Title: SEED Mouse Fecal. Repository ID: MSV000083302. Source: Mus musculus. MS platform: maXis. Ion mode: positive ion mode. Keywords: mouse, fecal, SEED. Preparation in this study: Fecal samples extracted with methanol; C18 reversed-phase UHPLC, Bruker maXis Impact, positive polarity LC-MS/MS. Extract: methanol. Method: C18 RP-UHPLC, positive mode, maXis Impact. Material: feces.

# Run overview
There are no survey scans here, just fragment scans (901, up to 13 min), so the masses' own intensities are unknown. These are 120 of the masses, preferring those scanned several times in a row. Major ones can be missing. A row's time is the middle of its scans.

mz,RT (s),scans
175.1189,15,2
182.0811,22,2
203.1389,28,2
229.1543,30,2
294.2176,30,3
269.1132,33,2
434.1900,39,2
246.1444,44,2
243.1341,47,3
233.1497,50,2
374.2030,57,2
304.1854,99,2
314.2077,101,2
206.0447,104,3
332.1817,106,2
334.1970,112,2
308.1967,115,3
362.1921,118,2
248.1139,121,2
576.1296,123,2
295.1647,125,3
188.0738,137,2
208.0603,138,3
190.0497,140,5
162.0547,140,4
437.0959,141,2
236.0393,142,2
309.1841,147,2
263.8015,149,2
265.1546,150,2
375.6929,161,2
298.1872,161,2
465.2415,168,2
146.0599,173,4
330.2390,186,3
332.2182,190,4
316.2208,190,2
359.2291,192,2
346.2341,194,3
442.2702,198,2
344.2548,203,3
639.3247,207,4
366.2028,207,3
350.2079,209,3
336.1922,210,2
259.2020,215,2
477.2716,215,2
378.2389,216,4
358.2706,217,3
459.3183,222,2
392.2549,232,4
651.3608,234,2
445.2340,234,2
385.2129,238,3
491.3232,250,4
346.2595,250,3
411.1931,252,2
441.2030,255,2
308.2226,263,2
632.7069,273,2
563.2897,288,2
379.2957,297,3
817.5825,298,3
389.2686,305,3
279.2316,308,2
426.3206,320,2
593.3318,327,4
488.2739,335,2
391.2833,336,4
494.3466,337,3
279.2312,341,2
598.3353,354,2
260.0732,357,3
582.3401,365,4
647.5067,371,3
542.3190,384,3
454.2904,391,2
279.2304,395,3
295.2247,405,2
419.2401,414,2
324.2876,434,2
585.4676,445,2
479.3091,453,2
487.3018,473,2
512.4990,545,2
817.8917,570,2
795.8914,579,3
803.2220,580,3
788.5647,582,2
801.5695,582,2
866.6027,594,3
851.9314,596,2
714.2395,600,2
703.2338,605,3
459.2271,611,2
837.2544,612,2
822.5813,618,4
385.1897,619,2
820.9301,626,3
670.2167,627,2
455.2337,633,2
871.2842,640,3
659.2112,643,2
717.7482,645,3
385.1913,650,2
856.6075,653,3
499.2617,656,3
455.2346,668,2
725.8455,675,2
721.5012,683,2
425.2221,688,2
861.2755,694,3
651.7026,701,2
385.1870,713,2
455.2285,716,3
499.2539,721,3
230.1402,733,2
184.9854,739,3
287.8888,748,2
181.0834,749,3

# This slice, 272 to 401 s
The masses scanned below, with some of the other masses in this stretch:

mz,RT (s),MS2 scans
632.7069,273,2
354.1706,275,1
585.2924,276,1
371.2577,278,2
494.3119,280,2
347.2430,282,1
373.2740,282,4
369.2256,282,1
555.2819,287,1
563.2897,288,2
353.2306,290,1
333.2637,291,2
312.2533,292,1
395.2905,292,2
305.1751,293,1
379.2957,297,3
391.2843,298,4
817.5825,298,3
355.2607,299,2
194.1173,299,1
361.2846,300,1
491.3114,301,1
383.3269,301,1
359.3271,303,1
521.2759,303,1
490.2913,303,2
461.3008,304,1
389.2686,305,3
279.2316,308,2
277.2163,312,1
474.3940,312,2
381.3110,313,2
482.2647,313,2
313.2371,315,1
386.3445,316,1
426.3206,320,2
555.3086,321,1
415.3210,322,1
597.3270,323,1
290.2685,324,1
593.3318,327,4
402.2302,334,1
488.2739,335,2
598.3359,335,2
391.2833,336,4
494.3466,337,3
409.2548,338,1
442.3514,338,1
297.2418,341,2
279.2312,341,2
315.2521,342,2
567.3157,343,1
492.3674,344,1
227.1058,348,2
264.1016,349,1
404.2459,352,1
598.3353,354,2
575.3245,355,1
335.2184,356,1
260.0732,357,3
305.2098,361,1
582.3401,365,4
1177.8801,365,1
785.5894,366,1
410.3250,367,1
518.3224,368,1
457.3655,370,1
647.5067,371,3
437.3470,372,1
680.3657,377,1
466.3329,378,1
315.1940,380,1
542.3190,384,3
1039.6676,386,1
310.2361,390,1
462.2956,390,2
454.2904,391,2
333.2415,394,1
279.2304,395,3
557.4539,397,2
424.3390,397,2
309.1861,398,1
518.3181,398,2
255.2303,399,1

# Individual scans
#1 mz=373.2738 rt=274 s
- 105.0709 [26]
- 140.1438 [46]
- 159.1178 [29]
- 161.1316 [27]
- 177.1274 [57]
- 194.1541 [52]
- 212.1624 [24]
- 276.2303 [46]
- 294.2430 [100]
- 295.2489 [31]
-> Ion formula probably C24H37O3+. Confidence 0.80.
Peaks:
  105.0709 C8H9+
  159.1178 C12H15+
  161.1316 C12H17+
  177.1274 C12H17O+

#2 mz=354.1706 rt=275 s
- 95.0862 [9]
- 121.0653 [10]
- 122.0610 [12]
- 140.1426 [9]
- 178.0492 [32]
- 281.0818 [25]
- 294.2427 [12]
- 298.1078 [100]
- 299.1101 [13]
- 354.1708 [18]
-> Tentative formulas, best first: C21H24NO4+, score 0.45; C18H28NO4S+, score 0.24. Losses from the precursor: C4H8 to 298.1078. By mass alone: 140.1426 C9H18N+, 95.0862 C7H11+.

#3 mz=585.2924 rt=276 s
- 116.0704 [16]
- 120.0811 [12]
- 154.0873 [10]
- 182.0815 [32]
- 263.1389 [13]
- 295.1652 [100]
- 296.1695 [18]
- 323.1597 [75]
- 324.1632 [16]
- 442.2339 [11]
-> Ion C30H41N4O8+, likely [M+H]+ of C30H40N4O8; structure open. Confidence 0.75.
Peaks:
  116.0704 C5H10NO2+
  120.0811 C8H10N+
  154.0873 C8H12NO2+
  182.0815 C9H12NO3+
  263.1389 C14H19N2O3+

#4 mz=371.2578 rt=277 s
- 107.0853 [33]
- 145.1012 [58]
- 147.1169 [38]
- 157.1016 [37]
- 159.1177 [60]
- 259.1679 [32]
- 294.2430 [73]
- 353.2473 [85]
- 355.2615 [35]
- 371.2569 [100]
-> Ion C24H35O3+, likely [M+H-2H2O]+ of C24H38O5; structure open. Confidence 0.82. Class: Steroids and steroid derivatives.
Peaks:
  107.0853 C8H11+
  145.1012 C11H13+
  147.1169 C11H15+
  157.1016 C12H13+
  159.1177 C12H15+
  259.1679 C17H23O2+
  353.2473 C24H33O2+ loss of H2O
  371.2569 precursor

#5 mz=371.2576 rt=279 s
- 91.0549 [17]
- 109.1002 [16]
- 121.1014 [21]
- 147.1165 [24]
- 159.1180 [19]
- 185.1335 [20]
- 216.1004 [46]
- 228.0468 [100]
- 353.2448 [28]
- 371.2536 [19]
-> Ion formula probably C24H35O3+. Confidence 0.80.
Peaks:
  91.0549 C7H7+
  109.1002 C8H13+
  121.1014 C9H13+
  147.1165 C11H15+
  159.1180 C12H15+
  185.1335 C14H17+
  353.2448 C24H33O2+ loss of H2O
  371.2536 precursor

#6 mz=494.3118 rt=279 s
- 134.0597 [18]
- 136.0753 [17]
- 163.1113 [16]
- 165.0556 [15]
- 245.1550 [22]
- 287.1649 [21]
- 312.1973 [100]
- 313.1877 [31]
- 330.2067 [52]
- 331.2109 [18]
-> Ion C27H44NO7+, likely [M+H]+ of C27H43NO7; structure open. This scan alone may not settle the call. Confidence 0.80.
Peaks:
  134.0597 C8H8NO+
  136.0753 C8H10NO+
  163.1113 C11H15O+
  165.0556 C9H9O3+
  245.1550 C16H21O2+
  287.1649 C18H23O3+
  312.1973 C13H30NO7+
  330.2067 C20H28NO3+

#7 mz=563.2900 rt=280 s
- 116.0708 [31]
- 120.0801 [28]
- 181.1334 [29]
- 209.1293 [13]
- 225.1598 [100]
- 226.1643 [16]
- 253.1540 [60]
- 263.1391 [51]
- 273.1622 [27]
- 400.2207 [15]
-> Ion formula probably C28H43N4O6S+. Confidence 0.53.
Peaks:
  116.0708 C5H10NO2+
  120.0801 C8H10N+
  181.1334 C10H17N2O+
  225.1598 C12H21N2O2+
  253.1540 C13H21N2O3+

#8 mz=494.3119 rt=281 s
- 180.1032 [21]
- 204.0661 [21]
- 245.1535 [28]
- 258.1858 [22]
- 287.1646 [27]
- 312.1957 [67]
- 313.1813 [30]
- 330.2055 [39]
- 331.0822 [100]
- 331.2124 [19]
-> Ion C27H44NO7+, likely [M+H]+ of C27H43NO7; structure open. This scan alone may not settle the call. Confidence 0.79.
Peaks:
  180.1032 C10H14NO2+
  204.0661 C11H10NO3+
  245.1535 C16H21O2+
  258.1858 C17H24NO+
  287.1646 C18H23O3+
  330.2055 C20H28NO3+
  331.2124 C17H31O6+

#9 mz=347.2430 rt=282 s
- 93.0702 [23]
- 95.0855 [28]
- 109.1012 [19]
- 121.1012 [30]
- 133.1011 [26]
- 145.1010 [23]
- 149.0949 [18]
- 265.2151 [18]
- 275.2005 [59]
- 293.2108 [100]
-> Ion C18H35O6+, likely [M+H]+ of C18H34O6; structure open. Confidence 0.99. Class: Fatty Acyls.
Peaks:
  93.0702 C7H9+
  95.0855 C7H11+
  109.1012 C8H13+
  121.1012 C9H13+
  133.1011 C10H13+
  145.1010 C11H13+
  149.0949 C10H13O+
  265.2151 C17H29O2+
  275.2005 C18H27O2+
  293.2108 C18H29O3+ loss of 3 H2O

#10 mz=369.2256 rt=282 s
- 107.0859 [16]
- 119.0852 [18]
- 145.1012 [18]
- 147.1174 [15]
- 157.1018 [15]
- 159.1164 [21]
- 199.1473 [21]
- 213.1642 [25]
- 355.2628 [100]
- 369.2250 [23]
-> Comes out with scan 9, and the two masses fit one molecule, C18H34O6, as [M+H]+ there and [M+Na]+ here. Going by this scan only: Ion formula probably C20H33O6+. Another ion of the same compound would help confirm this. Confidence 0.77.
Peaks:
  107.0859 C8H11+
  119.0852 C9H11+
  145.1012 C11H13+
  147.1174 C11H15+
  157.1018 C12H13+
  159.1164 C12H15+
  199.1473 C15H19+
  369.2250 precursor

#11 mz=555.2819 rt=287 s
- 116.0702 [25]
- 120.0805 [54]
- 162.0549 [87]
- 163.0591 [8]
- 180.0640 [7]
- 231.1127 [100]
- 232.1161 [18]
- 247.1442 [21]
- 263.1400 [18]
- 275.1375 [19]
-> Ion C29H39N4O7+, likely [M+H]+ of C29H38N4O7; structure open. Confidence 0.85.
Possible structures for C29H38N4O7 [M+H]+ (probability):
  CC(C)CC(N)C(=O)NC(C(=O)NC(Cc1ccccc1)C(=O)N1CCCC1C(=O)O)C(O)c1ccc(O)cc1 (in silico): 14%
  CC(C)CC(NC(=O)C(N)C(O)c1ccc(O)cc1)C(=O)NC(Cc1ccccc1)C(=O)N1CCCC1C(=O)O (in silico): 3%
  other: 83%
Peaks:
  116.0702 C5H10NO2+
  120.0805 C8H10N+
  162.0549 C9H8NO2+
  180.0640 C9H10NO3+
  231.1127 C13H15N2O2+
  247.1442 C14H19N2O2+
  275.1375 C15H19N2O3+

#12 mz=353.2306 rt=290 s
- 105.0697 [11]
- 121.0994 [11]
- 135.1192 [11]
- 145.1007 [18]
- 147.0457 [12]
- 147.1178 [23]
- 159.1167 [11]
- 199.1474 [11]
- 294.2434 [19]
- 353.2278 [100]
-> Ion formula probably C20H33O5+. Confidence 0.54.
Peaks:
  105.0697 C8H9+
  121.0994 C9H13+
  145.1007 C11H13+
  147.1178 C11H15+
  159.1167 C12H15+
  353.2278 precursor

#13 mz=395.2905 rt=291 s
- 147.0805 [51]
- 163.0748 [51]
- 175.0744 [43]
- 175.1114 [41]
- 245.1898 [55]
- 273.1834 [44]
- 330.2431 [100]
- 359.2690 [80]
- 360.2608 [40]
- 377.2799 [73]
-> Ion C22H39N2O4+, likely [M+H]+ of C22H38N2O4; structure open. This scan alone may not settle the call. Confidence 0.75.
Peaks:
  147.0805 C10H11O+
  163.0748 C10H11O2+
  175.0744 C11H11O2+
  175.1114 C12H15O+
  245.1898 C17H25O+
  330.2431 C21H32NO2+
  359.2690 C22H35N2O2+ loss of 2 H2O
  377.2799 C22H37N2O3+ loss of H2O

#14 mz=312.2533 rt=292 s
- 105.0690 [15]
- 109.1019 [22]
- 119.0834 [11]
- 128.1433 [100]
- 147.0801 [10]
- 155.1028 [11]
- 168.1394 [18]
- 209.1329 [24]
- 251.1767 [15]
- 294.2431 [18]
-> Tentative formulas, best first: C18H34NO3+, score 0.87. The first would be C18H33NO3 as [M+H]+. Assuming C18H34NO3+: peaks explained: 294.2431 C18H32NO2+, 168.1394 C10H18NO+, 147.0801 C10H11O+, 128.1433 C8H18N+, 119.0834 C9H11+, 109.1019 C8H13+, 105.0690 C8H9+. Losses from the precursor: H2O to 294.2431.

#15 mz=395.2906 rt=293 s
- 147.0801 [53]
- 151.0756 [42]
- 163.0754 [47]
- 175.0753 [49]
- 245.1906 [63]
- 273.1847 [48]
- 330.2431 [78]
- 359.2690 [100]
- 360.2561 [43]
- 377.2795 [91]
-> Ion C22H39N2O4+, likely [M+H]+ of C22H38N2O4; structure open. Confidence 0.77.
Peaks:
  147.0801 C10H11O+
  151.0756 C9H11O2+
  163.0754 C10H11O2+
  175.0753 C11H11O2+
  245.1906 C17H25O+
  330.2431 C21H32NO2+
  359.2690 C22H35N2O2+ loss of 2 H2O
  360.2561 C22H34NO3+ loss of H2O + NH3
  377.2795 C22H37N2O3+ loss of H2O

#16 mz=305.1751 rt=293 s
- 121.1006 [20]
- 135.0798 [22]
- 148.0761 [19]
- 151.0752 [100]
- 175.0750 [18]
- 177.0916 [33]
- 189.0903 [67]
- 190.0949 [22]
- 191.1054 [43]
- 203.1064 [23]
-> Ion C18H25O4+, likely [M+H]+ of C18H24O4; structure open. Confidence 0.86.
Possible structures for C18H24O4 [M+H]+ (probability):
  CC(=CCCC1(C)CCc2cc(O)c(C)c(C)c2O1)C(=O)O (in silico): 17%
  other: 83%
Peaks:
  121.1006 C9H13+
  135.0798 C9H11O+
  151.0752 C9H11O2+
  175.0750 C11H11O2+
  177.0916 C11H13O2+
  189.0903 C12H13O2+
  191.1054 C12H15O2+
  203.1064 C13H15O2+

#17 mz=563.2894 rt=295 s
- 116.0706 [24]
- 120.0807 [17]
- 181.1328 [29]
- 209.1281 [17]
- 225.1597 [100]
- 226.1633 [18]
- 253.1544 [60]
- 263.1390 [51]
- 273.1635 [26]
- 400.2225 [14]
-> Ion formula probably C28H43N4O6S+. Confidence 0.53.
Peaks:
  116.0706 C5H10NO2+
  120.0807 C8H10N+
  181.1328 C10H17N2O+
  209.1281 C11H17N2O2+
  225.1597 C12H21N2O2+

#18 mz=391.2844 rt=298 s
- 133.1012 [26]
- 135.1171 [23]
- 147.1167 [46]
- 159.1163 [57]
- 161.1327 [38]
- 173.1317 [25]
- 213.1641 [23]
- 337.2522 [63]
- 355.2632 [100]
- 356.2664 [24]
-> Ion C24H39O4+, likely [M+H]+ of C24H38O4; structure open. Confidence 0.76. Class: Steroids and steroid derivatives. This scan alone may not settle the call.
Possible structures (probability):
  CC(CCC(=O)O)C1CCC2C3CC(=O)C4CC(O)CCC4(C)C3CCC12C as [M+H]+: 14%
  3beta,7beta-Dihydroxychol-5-en-24-oic Acid, CC(CCC(=O)O)C1CCC2C3C(O)C=C4CC(O)CCC4(C)C3CCC12C as [M+H]+: 6%
  Muricholic acid, CC(CCC(=O)O)C1CCC2C3C(O)C(O)C4CC(O)CCC4(C)C3CCC12C as [M+H-H2O]+: 4%
  12alpha-hydroxy-3-oxo-5beta-cholan-24-oate, CC(CCC(=O)O)C1CCC2C3CCC4CC(=O)CCC4(C)C3CC(O)C12C as [M+H]+: 3%
  other: 73%
Peaks:
  133.1012 C10H13+
  135.1171 C10H15+
  147.1167 C11H15+
  159.1163 C12H15+
  161.1327 C12H17+
  173.1317 C13H17+
  213.1641 C16H21+
  337.2522 C24H33O+ loss of 3 H2O
  355.2632 C24H35O2+ loss of 2 H2O

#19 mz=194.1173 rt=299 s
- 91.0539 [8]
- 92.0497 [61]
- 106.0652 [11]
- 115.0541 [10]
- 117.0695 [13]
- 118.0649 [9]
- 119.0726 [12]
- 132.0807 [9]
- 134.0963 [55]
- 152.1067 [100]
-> [M+H]+ of C11H15NO2, probably fusaric acid methyl ester, CCCCc1ccc(C(=O)OC)nc1. Confidence 0.77. Class: Pyridines and derivatives.
Possible structures for C11H15NO2 [M+H]+ (probability):
  fusaric acid methyl ester, CCCCc1ccc(C(=O)OC)nc1: 77%
  other: 23%
Peaks:
  91.0539 C7H7+
  92.0497 C6H6N+
  106.0652 C7H8N+ loss of C4H8O2
  115.0541 C9H7+
  117.0695 C9H9+ loss of C2H7NO2
  118.0649 C8H8N+ loss of C3H8O2
  132.0807 C9H10N+ loss of C2H6O2
  134.0963 C9H12N+ loss of C2H4O2
  152.1067 C9H14NO+ loss of C2H2O

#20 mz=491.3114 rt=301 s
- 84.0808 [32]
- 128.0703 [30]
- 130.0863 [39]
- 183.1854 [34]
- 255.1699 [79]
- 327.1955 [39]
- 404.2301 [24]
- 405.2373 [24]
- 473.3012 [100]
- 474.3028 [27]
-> Ion formula probably C27H43N2O6+. This scan alone may not settle the call. Confidence 0.75.
Peaks:
  84.0808 C5H10N+
  128.0703 C6H10NO2+
  130.0863 C6H12NO2+
  183.1854 C11H23N2+
  255.1699 C13H23N2O3+
  327.1955 C21H27O3+
  473.3012 C27H41N2O5+ loss of H2O

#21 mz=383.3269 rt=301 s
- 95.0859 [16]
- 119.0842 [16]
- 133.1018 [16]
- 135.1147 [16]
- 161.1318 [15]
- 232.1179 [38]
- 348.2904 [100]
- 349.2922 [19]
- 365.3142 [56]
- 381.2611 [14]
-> Ion C22H43N2O3+, likely [M+H]+ of C22H42N2O3; structure open. This scan alone may not settle the call. Confidence 0.77.
Peaks:
  95.0859 C7H11+
  119.0842 C9H11+
  133.1018 C10H13+
  135.1147 C10H15+
  161.1318 C12H17+
  348.2904 C22H38NO2+ loss of H2O + NH3
  365.3142 C22H41N2O2+ loss of H2O

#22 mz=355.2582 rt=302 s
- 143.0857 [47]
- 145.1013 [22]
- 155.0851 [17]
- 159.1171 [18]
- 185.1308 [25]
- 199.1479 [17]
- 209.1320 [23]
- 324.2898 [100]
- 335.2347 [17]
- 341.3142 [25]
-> Comes out with scan 18, and together they fit one molecule, C24H38O4, as [M+H]+ there and [M+H-2H2O]+ here. The ion is then C24H35O2+.
Possible structures for C24H38O4 [M+H-2H2O]+ (probability):
  Apocholic acid, CC(CCC(=O)O)C1CCC2=C3CCC4CC(O)CCC4(C)C3CC(O)C21C: 8%
  3a,7k-chenodeoxy-cholic-acid, CC(CCC(=O)O)C1CCC2C3C(=O)CC4CC(O)CCC4(C)C3CCC12C: 4%
  7-Ketoisodeoxycholic acid, CC(CCC(=O)O)C1CCC2C3C(=O)CC4CCCCC4(C)C3CC(O)C12C: 3%
  other: 85%
Peaks:
  143.0857 C11H11+
  145.1013 C11H13+
  155.0851 C12H11+
  159.1171 C12H15+
  185.1308 C14H17+
  199.1479 C15H19+
  209.1320 C16H17+

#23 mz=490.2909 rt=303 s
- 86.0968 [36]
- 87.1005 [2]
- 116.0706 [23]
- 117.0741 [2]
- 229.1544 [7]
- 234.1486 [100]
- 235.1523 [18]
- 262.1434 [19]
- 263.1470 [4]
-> Tentative formulas, best first: C26H40N3O6+, score 0.11. By mass alone: 116.0706 C5H10NO2+, 86.0968 C5H12N+.

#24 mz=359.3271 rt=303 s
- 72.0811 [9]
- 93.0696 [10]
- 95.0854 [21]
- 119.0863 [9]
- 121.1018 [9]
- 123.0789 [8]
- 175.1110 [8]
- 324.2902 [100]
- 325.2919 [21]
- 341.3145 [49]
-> Ion C20H43N2O3+, likely [M+H]+ of C20H42N2O3; structure open. This scan alone may not settle the call. Confidence 0.92.
Possible structures for C20H42N2O3 [M+H]+ (probability):
  NCCCCNC(=O)CCCCCCCCC(O)CCCCCCO (in silico): 8%
  NCCCCNC(=O)CCCCCCCC(O)CCCCCCCO (in silico): 7%
  other: 85%
Peaks:
  72.0811 C4H10N+
  93.0696 C7H9+
  95.0854 C7H11+
  119.0863 C9H11+
  121.1018 C9H13+
  123.0789 C8H11O+
  175.1110 C12H15O+
  324.2902 C20H38NO2+ loss of H2O + NH3
  341.3145 C20H41N2O2+ loss of H2O

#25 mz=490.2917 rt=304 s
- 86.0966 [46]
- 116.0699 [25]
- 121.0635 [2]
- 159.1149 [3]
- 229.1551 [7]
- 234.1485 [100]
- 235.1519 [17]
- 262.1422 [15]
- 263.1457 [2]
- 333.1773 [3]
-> By mass alone: 116.0699 C5H10NO2+, 86.0966 C5H12N+.

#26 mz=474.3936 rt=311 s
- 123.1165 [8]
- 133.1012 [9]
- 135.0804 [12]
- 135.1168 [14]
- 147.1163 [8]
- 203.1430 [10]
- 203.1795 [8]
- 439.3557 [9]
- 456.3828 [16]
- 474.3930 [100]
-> The ion is C30H52NO3+. Confidence 1.00.
Peaks:
  123.1165 C9H15+
  133.1012 C10H13+
  135.0804 C9H11O+
  135.1168 C10H15+
  147.1163 C11H15+
  203.1430 C14H19O+
  203.1795 C15H23+
  439.3557 C30H47O2+ loss of H2O + NH3
  456.3828 C30H50NO2+ loss of H2O
  474.3930 precursor

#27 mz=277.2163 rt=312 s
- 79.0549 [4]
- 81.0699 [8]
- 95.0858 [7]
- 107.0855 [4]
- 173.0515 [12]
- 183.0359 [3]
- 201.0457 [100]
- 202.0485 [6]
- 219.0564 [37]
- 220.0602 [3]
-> Ion formula probably C18H29O2+. This scan alone may not settle the call. Much of the strong signal is not assigned to this ion.

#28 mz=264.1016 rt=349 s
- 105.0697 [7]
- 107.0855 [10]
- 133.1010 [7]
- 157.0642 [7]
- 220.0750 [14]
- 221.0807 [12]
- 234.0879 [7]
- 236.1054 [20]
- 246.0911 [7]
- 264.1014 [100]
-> Ion C17H14NO2+, likely [M+H]+ of C17H13NO2; structure open. Confidence 0.77.
Peaks:
  105.0697 C8H9+
  157.0642 C11H9O+
  220.0750 C15H10NO+ loss of C2H4O
  234.0879 C16H12NO+ loss of CH2O
  236.1054 C16H14NO+ loss of CO
  246.0911 C17H12NO+ loss of H2O
  264.1014 precursor

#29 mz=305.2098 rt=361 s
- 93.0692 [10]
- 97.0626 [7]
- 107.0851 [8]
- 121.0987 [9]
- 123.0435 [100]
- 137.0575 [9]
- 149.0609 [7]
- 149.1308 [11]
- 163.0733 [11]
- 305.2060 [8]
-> Ion formula probably C19H29O3+. Confidence 0.85.
Peaks:
  93.0692 C7H9+
  97.0626 C6H9O+
  107.0851 C8H11+
  123.0435 C7H7O2+
  137.0575 C8H9O2+
  149.0609 C9H9O2+
  149.1308 C11H17+
  163.0733 C10H11O2+

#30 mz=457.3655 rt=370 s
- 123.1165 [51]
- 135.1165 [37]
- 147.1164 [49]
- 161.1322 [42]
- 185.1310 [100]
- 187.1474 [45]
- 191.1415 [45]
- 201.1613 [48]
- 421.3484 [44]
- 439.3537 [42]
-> The ion is C30H49O3+. Confidence 1.00.
Peaks:
  123.1165 C9H15+
  135.1165 C10H15+
  147.1164 C11H15+
  161.1322 C12H17+
  185.1310 C14H17+
  187.1474 C14H19+
  191.1415 C13H19O+
  201.1613 C15H21+
  421.3484 C30H45O+ loss of 2 H2O
  439.3537 C30H47O2+ loss of H2O

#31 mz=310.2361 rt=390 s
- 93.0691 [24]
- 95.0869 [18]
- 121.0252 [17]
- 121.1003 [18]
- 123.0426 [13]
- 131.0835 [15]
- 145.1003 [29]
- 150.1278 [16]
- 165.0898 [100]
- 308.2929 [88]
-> Ion formula probably C18H32NO3+. Confidence 0.81.
Peaks:
  93.0691 C7H9+
  95.0869 C7H11+
  121.1003 C9H13+
  123.0426 C7H7O2+
  131.0835 C10H11+
  145.1003 C11H13+
  150.1278 C10H16N+
  165.0898 C10H13O2+

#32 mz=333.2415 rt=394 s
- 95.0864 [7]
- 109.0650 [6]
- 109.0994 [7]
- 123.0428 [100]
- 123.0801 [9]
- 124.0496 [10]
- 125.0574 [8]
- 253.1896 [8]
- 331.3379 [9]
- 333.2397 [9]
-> Ion formula probably C21H33O3+. Confidence 0.76.
Peaks:
  95.0864 C7H11+
  109.0650 C7H9O+
  109.0994 C8H13+
  123.0428 C7H7O2+
  123.0801 C8H11O+
  125.0574 C7H9O2+
  333.2397 precursor

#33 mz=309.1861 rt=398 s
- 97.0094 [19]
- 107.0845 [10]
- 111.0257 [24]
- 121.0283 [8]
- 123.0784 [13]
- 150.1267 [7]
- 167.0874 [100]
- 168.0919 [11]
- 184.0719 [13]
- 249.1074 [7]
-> No annotation.

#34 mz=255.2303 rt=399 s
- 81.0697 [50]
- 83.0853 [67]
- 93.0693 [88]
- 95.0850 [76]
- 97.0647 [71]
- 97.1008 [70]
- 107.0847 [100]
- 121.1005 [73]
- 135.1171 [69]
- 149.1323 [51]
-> The ion is C16H31O2+. Confidence 1.00. Class: Fatty Acyls.
Peaks:
  81.0697 C6H9+
  83.0853 C6H11+
  93.0693 C7H9+
  95.0850 C7H11+
  97.0647 C6H9O+
  97.1008 C7H13+
  107.0847 C8H11+
  121.1005 C9H13+
  135.1171 C10H15+

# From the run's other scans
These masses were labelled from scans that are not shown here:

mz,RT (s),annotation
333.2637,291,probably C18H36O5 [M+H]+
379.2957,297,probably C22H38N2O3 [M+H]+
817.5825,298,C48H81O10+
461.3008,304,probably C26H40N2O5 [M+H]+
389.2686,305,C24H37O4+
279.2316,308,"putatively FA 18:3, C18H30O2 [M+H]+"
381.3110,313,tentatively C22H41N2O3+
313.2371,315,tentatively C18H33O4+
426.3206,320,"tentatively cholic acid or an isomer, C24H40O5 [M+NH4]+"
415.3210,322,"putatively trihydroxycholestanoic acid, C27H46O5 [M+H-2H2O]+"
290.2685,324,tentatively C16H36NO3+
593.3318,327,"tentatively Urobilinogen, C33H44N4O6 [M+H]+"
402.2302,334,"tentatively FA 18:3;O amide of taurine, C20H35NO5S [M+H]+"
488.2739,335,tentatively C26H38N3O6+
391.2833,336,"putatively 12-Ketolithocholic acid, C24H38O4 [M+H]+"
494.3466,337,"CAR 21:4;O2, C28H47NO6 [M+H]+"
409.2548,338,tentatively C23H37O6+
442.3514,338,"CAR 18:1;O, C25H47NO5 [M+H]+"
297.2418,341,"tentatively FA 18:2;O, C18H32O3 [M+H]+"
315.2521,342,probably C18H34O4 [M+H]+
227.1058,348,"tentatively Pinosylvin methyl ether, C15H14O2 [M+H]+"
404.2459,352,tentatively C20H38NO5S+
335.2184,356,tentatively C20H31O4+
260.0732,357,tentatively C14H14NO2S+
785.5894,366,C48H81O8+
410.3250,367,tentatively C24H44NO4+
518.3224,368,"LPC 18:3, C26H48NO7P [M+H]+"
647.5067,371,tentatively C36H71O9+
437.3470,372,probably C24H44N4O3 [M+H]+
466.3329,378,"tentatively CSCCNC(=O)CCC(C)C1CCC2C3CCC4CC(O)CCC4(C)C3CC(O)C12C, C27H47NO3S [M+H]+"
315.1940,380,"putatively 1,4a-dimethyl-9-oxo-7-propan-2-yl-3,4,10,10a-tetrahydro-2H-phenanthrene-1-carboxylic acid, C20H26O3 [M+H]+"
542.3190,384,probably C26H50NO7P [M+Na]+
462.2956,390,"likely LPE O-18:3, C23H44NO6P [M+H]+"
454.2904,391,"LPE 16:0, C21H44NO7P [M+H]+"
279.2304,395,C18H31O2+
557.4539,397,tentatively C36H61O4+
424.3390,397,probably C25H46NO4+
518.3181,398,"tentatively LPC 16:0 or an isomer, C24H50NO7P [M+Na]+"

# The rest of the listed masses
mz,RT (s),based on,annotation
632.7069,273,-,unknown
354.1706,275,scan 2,unknown
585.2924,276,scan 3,probably C30H40N4O8 [M+H]+
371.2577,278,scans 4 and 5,probably C24H38O5 [M+H-2H2O]+
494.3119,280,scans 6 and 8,probably C27H43NO7 [M+H]+
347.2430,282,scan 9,probably C18H34O6 [M+H]+
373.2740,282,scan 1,tentatively C24H37O3+
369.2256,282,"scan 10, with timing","tentatively C20H33O6+, though it may just be [M+Na]+ of the molecule that gives 347.2430 (C18H34O6)"
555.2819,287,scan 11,probably C29H38N4O7 [M+H]+
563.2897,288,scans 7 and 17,tentatively C28H43N4O6S+
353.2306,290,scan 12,tentatively C20H33O5+
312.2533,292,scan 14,unknown
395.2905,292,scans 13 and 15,probably C22H38N2O4 [M+H]+
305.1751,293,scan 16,probably C18H24O4 [M+H]+
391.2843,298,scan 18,probably C24H38O4 [M+H]+
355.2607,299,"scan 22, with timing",probably [M+H-2H2O]+ of the molecule that gives 391.2843 (C24H38O4)
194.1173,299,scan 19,"likely fusaric acid methyl ester, C11H15NO2 [M+H]+"
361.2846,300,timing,probably [M+H-H2O]+ of the molecule that gives 379.2957 (C22H38N2O3)
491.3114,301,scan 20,tentatively C27H43N2O6+
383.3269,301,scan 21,probably C22H42N2O3 [M+H]+
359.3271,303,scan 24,probably C20H42N2O3 [M+H]+
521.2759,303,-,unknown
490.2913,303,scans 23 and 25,unknown
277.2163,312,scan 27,tentatively C18H29O2+ (the spectrum may be mixed)
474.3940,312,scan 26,C30H52NO3+
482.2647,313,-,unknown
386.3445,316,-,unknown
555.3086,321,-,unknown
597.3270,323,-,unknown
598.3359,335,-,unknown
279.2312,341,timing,probably [M+H-H2O]+ of the molecule that gives 297.2418 (tentatively FA 18:2;O)
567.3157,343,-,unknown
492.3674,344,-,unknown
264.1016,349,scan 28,probably C17H13NO2 [M+H]+
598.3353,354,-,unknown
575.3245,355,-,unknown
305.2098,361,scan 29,tentatively C19H29O3+
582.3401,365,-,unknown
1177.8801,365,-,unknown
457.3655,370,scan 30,C30H49O3+
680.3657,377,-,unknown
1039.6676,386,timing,probably [2M+H]+ of the molecule that gives 542.3190 (C26H50NO7P)
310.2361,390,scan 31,tentatively C18H32NO3+
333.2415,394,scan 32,tentatively C21H33O3+
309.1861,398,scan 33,unknown
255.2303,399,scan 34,C16H31O2+

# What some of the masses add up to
- At 297 s, 2 masses probably come from one molecule, C22H38N2O3: 379.2957 [M+H]+ and 361.2846 [M+H-H2O]+.
- At 298 s, 2 masses probably come from one molecule, C24H38O4: 391.2843 [M+H]+ and 355.2607 [M+H-2H2O]+.
- At 341 s, 2 masses probably come from one molecule, tentatively FA 18:2;O (C18H32O3): 297.2418 [M+H]+ and 279.2312 [M+H-H2O]+.
- At 384 s, 2 masses probably come from one molecule, C26H50NO7P: 542.3190 [M+Na]+ and 1039.6676 [2M+H]+.